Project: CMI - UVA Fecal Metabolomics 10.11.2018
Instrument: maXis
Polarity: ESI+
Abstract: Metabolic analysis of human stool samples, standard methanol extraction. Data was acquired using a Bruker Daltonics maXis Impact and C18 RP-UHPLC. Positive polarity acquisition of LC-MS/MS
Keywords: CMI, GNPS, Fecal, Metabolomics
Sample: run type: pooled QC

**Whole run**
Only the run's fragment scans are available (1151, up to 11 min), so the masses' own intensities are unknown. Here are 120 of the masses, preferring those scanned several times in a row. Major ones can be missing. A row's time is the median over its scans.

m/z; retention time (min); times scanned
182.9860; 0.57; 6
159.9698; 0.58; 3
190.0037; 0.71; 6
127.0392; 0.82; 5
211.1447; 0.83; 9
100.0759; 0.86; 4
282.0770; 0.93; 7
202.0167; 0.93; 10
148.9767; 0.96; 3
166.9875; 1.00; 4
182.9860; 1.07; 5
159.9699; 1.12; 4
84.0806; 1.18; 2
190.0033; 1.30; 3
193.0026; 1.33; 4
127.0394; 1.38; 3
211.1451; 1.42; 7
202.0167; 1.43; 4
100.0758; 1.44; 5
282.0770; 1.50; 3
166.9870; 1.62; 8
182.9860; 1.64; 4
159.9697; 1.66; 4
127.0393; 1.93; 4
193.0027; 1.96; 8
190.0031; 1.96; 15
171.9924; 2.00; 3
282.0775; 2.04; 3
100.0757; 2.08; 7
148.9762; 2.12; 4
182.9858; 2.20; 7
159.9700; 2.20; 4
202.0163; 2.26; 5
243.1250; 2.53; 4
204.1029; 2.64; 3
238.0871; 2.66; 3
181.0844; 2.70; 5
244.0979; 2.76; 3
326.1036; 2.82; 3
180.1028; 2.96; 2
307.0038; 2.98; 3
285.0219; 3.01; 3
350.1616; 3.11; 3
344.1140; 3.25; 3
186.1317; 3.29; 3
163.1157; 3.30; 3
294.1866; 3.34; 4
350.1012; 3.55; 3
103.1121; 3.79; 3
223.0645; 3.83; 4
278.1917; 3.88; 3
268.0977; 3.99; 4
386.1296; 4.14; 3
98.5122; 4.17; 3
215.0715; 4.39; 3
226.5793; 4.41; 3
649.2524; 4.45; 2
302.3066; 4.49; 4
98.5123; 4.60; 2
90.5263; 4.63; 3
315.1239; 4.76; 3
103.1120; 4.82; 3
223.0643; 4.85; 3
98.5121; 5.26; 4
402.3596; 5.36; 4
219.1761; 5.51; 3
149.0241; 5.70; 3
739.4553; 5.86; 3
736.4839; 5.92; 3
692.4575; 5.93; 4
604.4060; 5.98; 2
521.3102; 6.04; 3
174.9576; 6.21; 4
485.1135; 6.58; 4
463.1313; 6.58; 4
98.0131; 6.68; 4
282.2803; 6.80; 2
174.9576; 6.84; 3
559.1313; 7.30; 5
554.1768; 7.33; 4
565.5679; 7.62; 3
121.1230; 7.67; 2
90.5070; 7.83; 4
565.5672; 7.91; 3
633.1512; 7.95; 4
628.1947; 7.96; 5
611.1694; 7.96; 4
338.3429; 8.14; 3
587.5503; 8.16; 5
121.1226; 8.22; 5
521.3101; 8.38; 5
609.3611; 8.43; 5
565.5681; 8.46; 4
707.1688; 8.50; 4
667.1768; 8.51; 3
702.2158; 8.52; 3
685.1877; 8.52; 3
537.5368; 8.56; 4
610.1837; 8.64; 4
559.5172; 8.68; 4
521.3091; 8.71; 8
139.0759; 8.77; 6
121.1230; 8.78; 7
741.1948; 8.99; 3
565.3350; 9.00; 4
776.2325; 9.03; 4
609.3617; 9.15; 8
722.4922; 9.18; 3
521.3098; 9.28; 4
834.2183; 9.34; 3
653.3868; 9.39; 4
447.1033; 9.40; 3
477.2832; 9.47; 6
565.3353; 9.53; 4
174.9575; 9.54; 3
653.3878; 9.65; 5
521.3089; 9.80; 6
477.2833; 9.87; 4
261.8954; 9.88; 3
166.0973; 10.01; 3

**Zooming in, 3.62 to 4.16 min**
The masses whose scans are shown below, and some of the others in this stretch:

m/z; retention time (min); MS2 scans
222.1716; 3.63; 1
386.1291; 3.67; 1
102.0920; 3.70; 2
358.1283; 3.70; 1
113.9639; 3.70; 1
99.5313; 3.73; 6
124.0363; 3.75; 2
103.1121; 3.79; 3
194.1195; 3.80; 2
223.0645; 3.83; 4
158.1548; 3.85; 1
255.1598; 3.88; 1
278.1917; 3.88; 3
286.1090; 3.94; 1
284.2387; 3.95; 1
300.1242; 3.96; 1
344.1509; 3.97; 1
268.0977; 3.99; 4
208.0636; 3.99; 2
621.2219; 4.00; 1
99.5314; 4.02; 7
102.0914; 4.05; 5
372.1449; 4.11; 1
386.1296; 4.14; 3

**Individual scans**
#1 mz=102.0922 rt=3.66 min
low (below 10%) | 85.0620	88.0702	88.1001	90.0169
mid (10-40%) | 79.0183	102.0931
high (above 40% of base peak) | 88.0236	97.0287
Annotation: Tentative composition C5H12NO+. May be an in-source fragment. Much of the strong signal is not assigned to this ion.

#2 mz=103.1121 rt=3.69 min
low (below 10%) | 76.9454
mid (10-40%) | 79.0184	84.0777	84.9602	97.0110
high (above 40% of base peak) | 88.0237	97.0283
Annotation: Ion formula C6H15O+; adduct and structure open. This scan alone may not settle the call. Much of the strong signal is not assigned to this ion.

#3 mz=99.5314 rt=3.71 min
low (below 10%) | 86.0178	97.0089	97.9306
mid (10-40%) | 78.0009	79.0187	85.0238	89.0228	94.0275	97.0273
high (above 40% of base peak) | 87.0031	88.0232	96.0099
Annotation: No formula scored well. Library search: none.

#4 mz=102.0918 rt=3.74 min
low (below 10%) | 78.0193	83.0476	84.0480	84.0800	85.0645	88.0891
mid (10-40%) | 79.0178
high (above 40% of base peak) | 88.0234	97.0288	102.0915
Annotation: Tentative composition C5H12NO+. May be an in-source fragment. Much of the strong signal is not assigned to this ion.

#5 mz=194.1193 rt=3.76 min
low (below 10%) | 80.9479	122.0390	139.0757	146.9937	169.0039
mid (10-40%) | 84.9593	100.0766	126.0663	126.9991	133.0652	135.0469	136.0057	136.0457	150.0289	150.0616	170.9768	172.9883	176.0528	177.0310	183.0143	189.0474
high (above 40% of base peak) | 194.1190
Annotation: Tentative composition C11H16NO2+. This scan alone may not settle the call. Much of the strong signal is not assigned to this ion.

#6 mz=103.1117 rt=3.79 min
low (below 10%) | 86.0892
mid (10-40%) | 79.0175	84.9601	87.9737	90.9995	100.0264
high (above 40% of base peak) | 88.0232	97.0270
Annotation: Tentative composition C6H15O+. This scan alone may not settle the call. Much of the strong signal is not assigned to this ion.

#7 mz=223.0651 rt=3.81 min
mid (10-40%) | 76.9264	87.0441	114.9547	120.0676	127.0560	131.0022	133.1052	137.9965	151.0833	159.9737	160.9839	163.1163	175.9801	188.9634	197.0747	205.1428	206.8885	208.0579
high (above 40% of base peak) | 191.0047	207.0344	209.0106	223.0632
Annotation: Tentative composition C9H19S3+. This scan alone may not settle the call. Much of the strong signal is not assigned to this ion.

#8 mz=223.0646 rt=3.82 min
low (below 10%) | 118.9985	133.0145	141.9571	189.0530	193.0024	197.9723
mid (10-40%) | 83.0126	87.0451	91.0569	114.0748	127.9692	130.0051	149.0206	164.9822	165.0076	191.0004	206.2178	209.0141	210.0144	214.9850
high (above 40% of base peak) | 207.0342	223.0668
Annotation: No formula scored well. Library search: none.

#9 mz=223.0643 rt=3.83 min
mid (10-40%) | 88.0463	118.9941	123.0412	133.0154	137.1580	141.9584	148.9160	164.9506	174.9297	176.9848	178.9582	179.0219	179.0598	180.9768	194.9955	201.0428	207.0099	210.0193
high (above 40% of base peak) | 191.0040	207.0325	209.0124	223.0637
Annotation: Tentative composition C9H19S3+. This scan alone may not settle the call. Much of the strong signal is not assigned to this ion.

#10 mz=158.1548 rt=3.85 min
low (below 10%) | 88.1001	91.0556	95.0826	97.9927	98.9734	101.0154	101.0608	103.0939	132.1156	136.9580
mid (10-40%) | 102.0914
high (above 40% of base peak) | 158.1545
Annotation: Tentative composition C9H20NO+.

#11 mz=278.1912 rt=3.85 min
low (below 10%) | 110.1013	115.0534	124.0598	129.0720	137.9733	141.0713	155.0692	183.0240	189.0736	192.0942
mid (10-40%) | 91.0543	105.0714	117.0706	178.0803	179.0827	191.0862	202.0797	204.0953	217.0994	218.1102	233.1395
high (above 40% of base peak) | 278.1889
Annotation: Ion formula C20H24N+; adduct and structure open.

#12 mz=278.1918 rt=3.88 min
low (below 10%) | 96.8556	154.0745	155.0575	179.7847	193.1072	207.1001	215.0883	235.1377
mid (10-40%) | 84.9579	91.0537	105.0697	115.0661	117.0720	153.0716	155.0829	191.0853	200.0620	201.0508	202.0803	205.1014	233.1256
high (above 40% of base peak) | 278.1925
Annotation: Ion formula C20H24N+; adduct and structure open.

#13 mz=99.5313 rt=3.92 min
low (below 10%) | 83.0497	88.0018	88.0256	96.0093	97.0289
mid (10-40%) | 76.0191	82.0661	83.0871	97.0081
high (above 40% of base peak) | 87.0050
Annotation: No formula scored well. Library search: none.

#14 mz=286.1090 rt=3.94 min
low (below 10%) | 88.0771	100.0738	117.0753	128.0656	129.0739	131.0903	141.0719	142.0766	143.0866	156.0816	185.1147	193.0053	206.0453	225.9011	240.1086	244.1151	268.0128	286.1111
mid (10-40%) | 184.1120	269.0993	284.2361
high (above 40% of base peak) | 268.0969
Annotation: C16H16NO4+; most likely C16H15NO4 as [M+H]+. No structure assigned. Confidence 0.85. Class: Coumarins and derivatives.
Peak formulas, by exact mass:
  286.1111 C16H16NO4+ precursor
  268.0969 C16H14NO3+ (H2O lost)
  206.0453 C10H8NO4+ (C6H8 lost)
  184.1120 C13H14N+
  156.0816 C11H10N+
  143.0866 C11H11+
  88.0771 C4H10NO+
Structure candidates for C16H15NO4 [M+H]+, most likely first:
  Coumarin 343, O=C(O)c1cc2cc3c4c(c2oc1=O)CCCN4CCC3, p=0.50
  something else, p=0.50

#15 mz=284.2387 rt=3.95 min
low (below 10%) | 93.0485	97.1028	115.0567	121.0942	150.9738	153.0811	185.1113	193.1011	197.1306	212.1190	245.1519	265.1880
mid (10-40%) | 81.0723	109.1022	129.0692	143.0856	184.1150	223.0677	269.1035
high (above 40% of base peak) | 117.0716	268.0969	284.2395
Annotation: No formula scored well. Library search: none.

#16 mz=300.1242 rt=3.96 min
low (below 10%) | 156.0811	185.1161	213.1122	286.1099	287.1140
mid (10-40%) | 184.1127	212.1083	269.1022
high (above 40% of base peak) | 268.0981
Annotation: C17H18NO4+; most likely C17H17NO4 as [M+H]+. No structure assigned. Confidence 0.99.
Peak formulas, by exact mass:
  286.1099 C16H16NO4+ (CH2 lost)
  268.0981 C16H14NO3+ (CH4O lost)
  212.1083 C14H14NO+ (C3H4O3 lost)
  184.1127 C13H14N+
Structure candidates for C17H17NO4 [M+H]+, most likely first:
  COC(=O)c1cc2cc3c4c(c2oc1=O)CCCN4CCC3 (in silico), p=0.20
  something else, p=0.80

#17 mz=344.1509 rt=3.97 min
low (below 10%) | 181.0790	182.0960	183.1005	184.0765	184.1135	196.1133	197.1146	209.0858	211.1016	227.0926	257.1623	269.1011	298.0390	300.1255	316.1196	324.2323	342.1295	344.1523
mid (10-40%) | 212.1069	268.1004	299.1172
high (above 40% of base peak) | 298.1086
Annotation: C19H22NO5+; most likely C19H21NO5 as [M+H]+. No structure assigned. Confidence 0.73.
Peak formulas, by exact mass:
  344.1523 C19H22NO5+ precursor
  316.1196 C17H18NO5+ (C2H4 lost)
  299.1172 C17H17NO4+•
  298.1086 C17H16NO4+ (C2H6O lost)
  212.1069 C14H14NO+
  184.1135 C13H14N+
  184.0765 C12H10NO+
  183.1005 C10H15O3+
  182.0960 C13H12N+

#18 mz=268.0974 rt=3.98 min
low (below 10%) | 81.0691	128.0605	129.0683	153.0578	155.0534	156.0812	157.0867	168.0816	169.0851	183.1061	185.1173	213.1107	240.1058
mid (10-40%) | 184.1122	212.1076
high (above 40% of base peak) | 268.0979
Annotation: Elutes with scan 14, and together they fit one molecule, C16H15NO4, as [M+H]+ there and [M+H-H2O]+ here. The ion is then C16H14NO3+.
Peak formulas, by exact mass:
  268.0979 C16H14NO3+ precursor
  212.1076 C14H14NO+ (C2O2 lost)
  184.1122 C13H14N+ (C3O3 lost)
  168.0816 C12H10N+
  156.0812 C11H10N+

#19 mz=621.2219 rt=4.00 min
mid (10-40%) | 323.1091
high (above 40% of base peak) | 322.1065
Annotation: Comes out with scan 16, and together they fit one molecule, C17H17NO4, as [M+H]+ there and [2M+Na]+ here. So this ion is probably C34H34N2NaO8+.

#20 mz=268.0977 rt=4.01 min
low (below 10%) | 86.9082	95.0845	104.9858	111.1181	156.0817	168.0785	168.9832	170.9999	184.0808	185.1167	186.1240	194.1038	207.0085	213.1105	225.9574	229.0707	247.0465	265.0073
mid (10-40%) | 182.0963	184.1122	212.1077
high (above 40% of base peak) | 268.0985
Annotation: Comes out with scan 14, and together they fit one molecule, C16H15NO4, as [M+H]+ there and [M+H-H2O]+ here. That would make the ion C16H14NO3+.
Peak formulas, by exact mass:
  268.0985 C16H14NO3+ precursor
  212.1077 C14H14NO+ (C2O2 lost)
  184.1122 C13H14N+ (C3O3 lost)
  182.0963 C13H12N+ (C3H2O3 lost)
  156.0817 C11H10N+

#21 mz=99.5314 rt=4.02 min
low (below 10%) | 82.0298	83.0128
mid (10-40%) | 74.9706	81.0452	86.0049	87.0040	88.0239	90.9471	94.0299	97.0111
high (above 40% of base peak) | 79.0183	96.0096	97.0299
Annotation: No formula scored well. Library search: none.

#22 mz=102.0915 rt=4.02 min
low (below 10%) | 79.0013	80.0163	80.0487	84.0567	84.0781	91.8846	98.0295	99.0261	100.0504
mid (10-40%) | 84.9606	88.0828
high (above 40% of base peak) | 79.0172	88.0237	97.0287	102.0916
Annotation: Tentative composition C5H12NO+. The call may need more than this one scan. Much of the strong signal is not assigned to this ion.

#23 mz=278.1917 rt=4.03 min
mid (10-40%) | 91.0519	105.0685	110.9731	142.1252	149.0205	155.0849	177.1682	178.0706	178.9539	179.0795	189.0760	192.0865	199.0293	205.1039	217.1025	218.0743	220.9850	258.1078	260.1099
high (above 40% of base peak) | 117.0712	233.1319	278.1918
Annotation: Ion formula C20H24N+; adduct and structure open. Much of the strong signal is not assigned to this ion.

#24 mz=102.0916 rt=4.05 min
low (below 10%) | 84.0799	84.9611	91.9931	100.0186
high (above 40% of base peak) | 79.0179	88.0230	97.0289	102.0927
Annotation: Tentative composition C5H12NO+. The call may need more than this one scan. Much of the strong signal is not assigned to this ion.

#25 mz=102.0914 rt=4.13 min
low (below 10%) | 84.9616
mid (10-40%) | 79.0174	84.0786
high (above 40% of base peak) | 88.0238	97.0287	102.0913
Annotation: Tentative composition C5H12NO+. The call may need more than this one scan. Much of the strong signal is not assigned to this ion.

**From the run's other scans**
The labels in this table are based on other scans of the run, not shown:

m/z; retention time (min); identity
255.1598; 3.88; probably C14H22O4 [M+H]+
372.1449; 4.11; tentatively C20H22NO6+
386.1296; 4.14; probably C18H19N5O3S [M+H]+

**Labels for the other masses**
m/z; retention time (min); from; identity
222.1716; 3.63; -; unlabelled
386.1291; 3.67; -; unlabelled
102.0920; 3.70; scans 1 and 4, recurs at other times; tentatively C5H12NO+ (the spectrum may be mixed) (perhaps background, or a peak's tail)
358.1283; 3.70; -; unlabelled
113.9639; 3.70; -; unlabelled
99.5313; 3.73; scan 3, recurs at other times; unlabelled (perhaps background, or a peak's tail)
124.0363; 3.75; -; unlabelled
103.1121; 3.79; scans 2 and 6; probably C6H15O+ (the spectrum may be mixed)
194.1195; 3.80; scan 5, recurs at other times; tentatively C11H16NO2+ (the spectrum may be mixed) (perhaps background, or a peak's tail)
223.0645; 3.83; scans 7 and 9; tentatively C9H19S3+ (the spectrum may be mixed)
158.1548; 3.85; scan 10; tentatively C9H20NO+
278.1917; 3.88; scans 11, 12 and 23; probably C20H24N+
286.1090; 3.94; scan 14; probably C16H15NO4 [M+H]+
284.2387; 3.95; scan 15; unlabelled
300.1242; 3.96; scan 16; probably C17H17NO4 [M+H]+
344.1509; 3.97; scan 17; probably C19H21NO5 [M+H]+
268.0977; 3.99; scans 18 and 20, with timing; probably [M+H-H2O]+ of the molecule that gives 286.1090 (C16H15NO4)
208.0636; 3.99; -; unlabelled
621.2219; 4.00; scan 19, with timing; probably [2M+Na]+ of the molecule that gives 300.1242 (C17H17NO4)
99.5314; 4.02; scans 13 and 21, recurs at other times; unlabelled (perhaps background, or a peak's tail)
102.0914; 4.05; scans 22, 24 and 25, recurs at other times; tentatively C5H12NO+ (the spectrum may be mixed) (perhaps background, or a peak's tail)

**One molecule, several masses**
- At 3.94 min, 2 masses probably come from one molecule, C16H15NO4: 286.1090 [M+H]+ and 268.0977 [M+H-H2O]+.
- At 3.96 min, 2 masses probably come from one molecule, C17H17NO4: 300.1242 [M+H]+ and 621.2219 [2M+Na]+.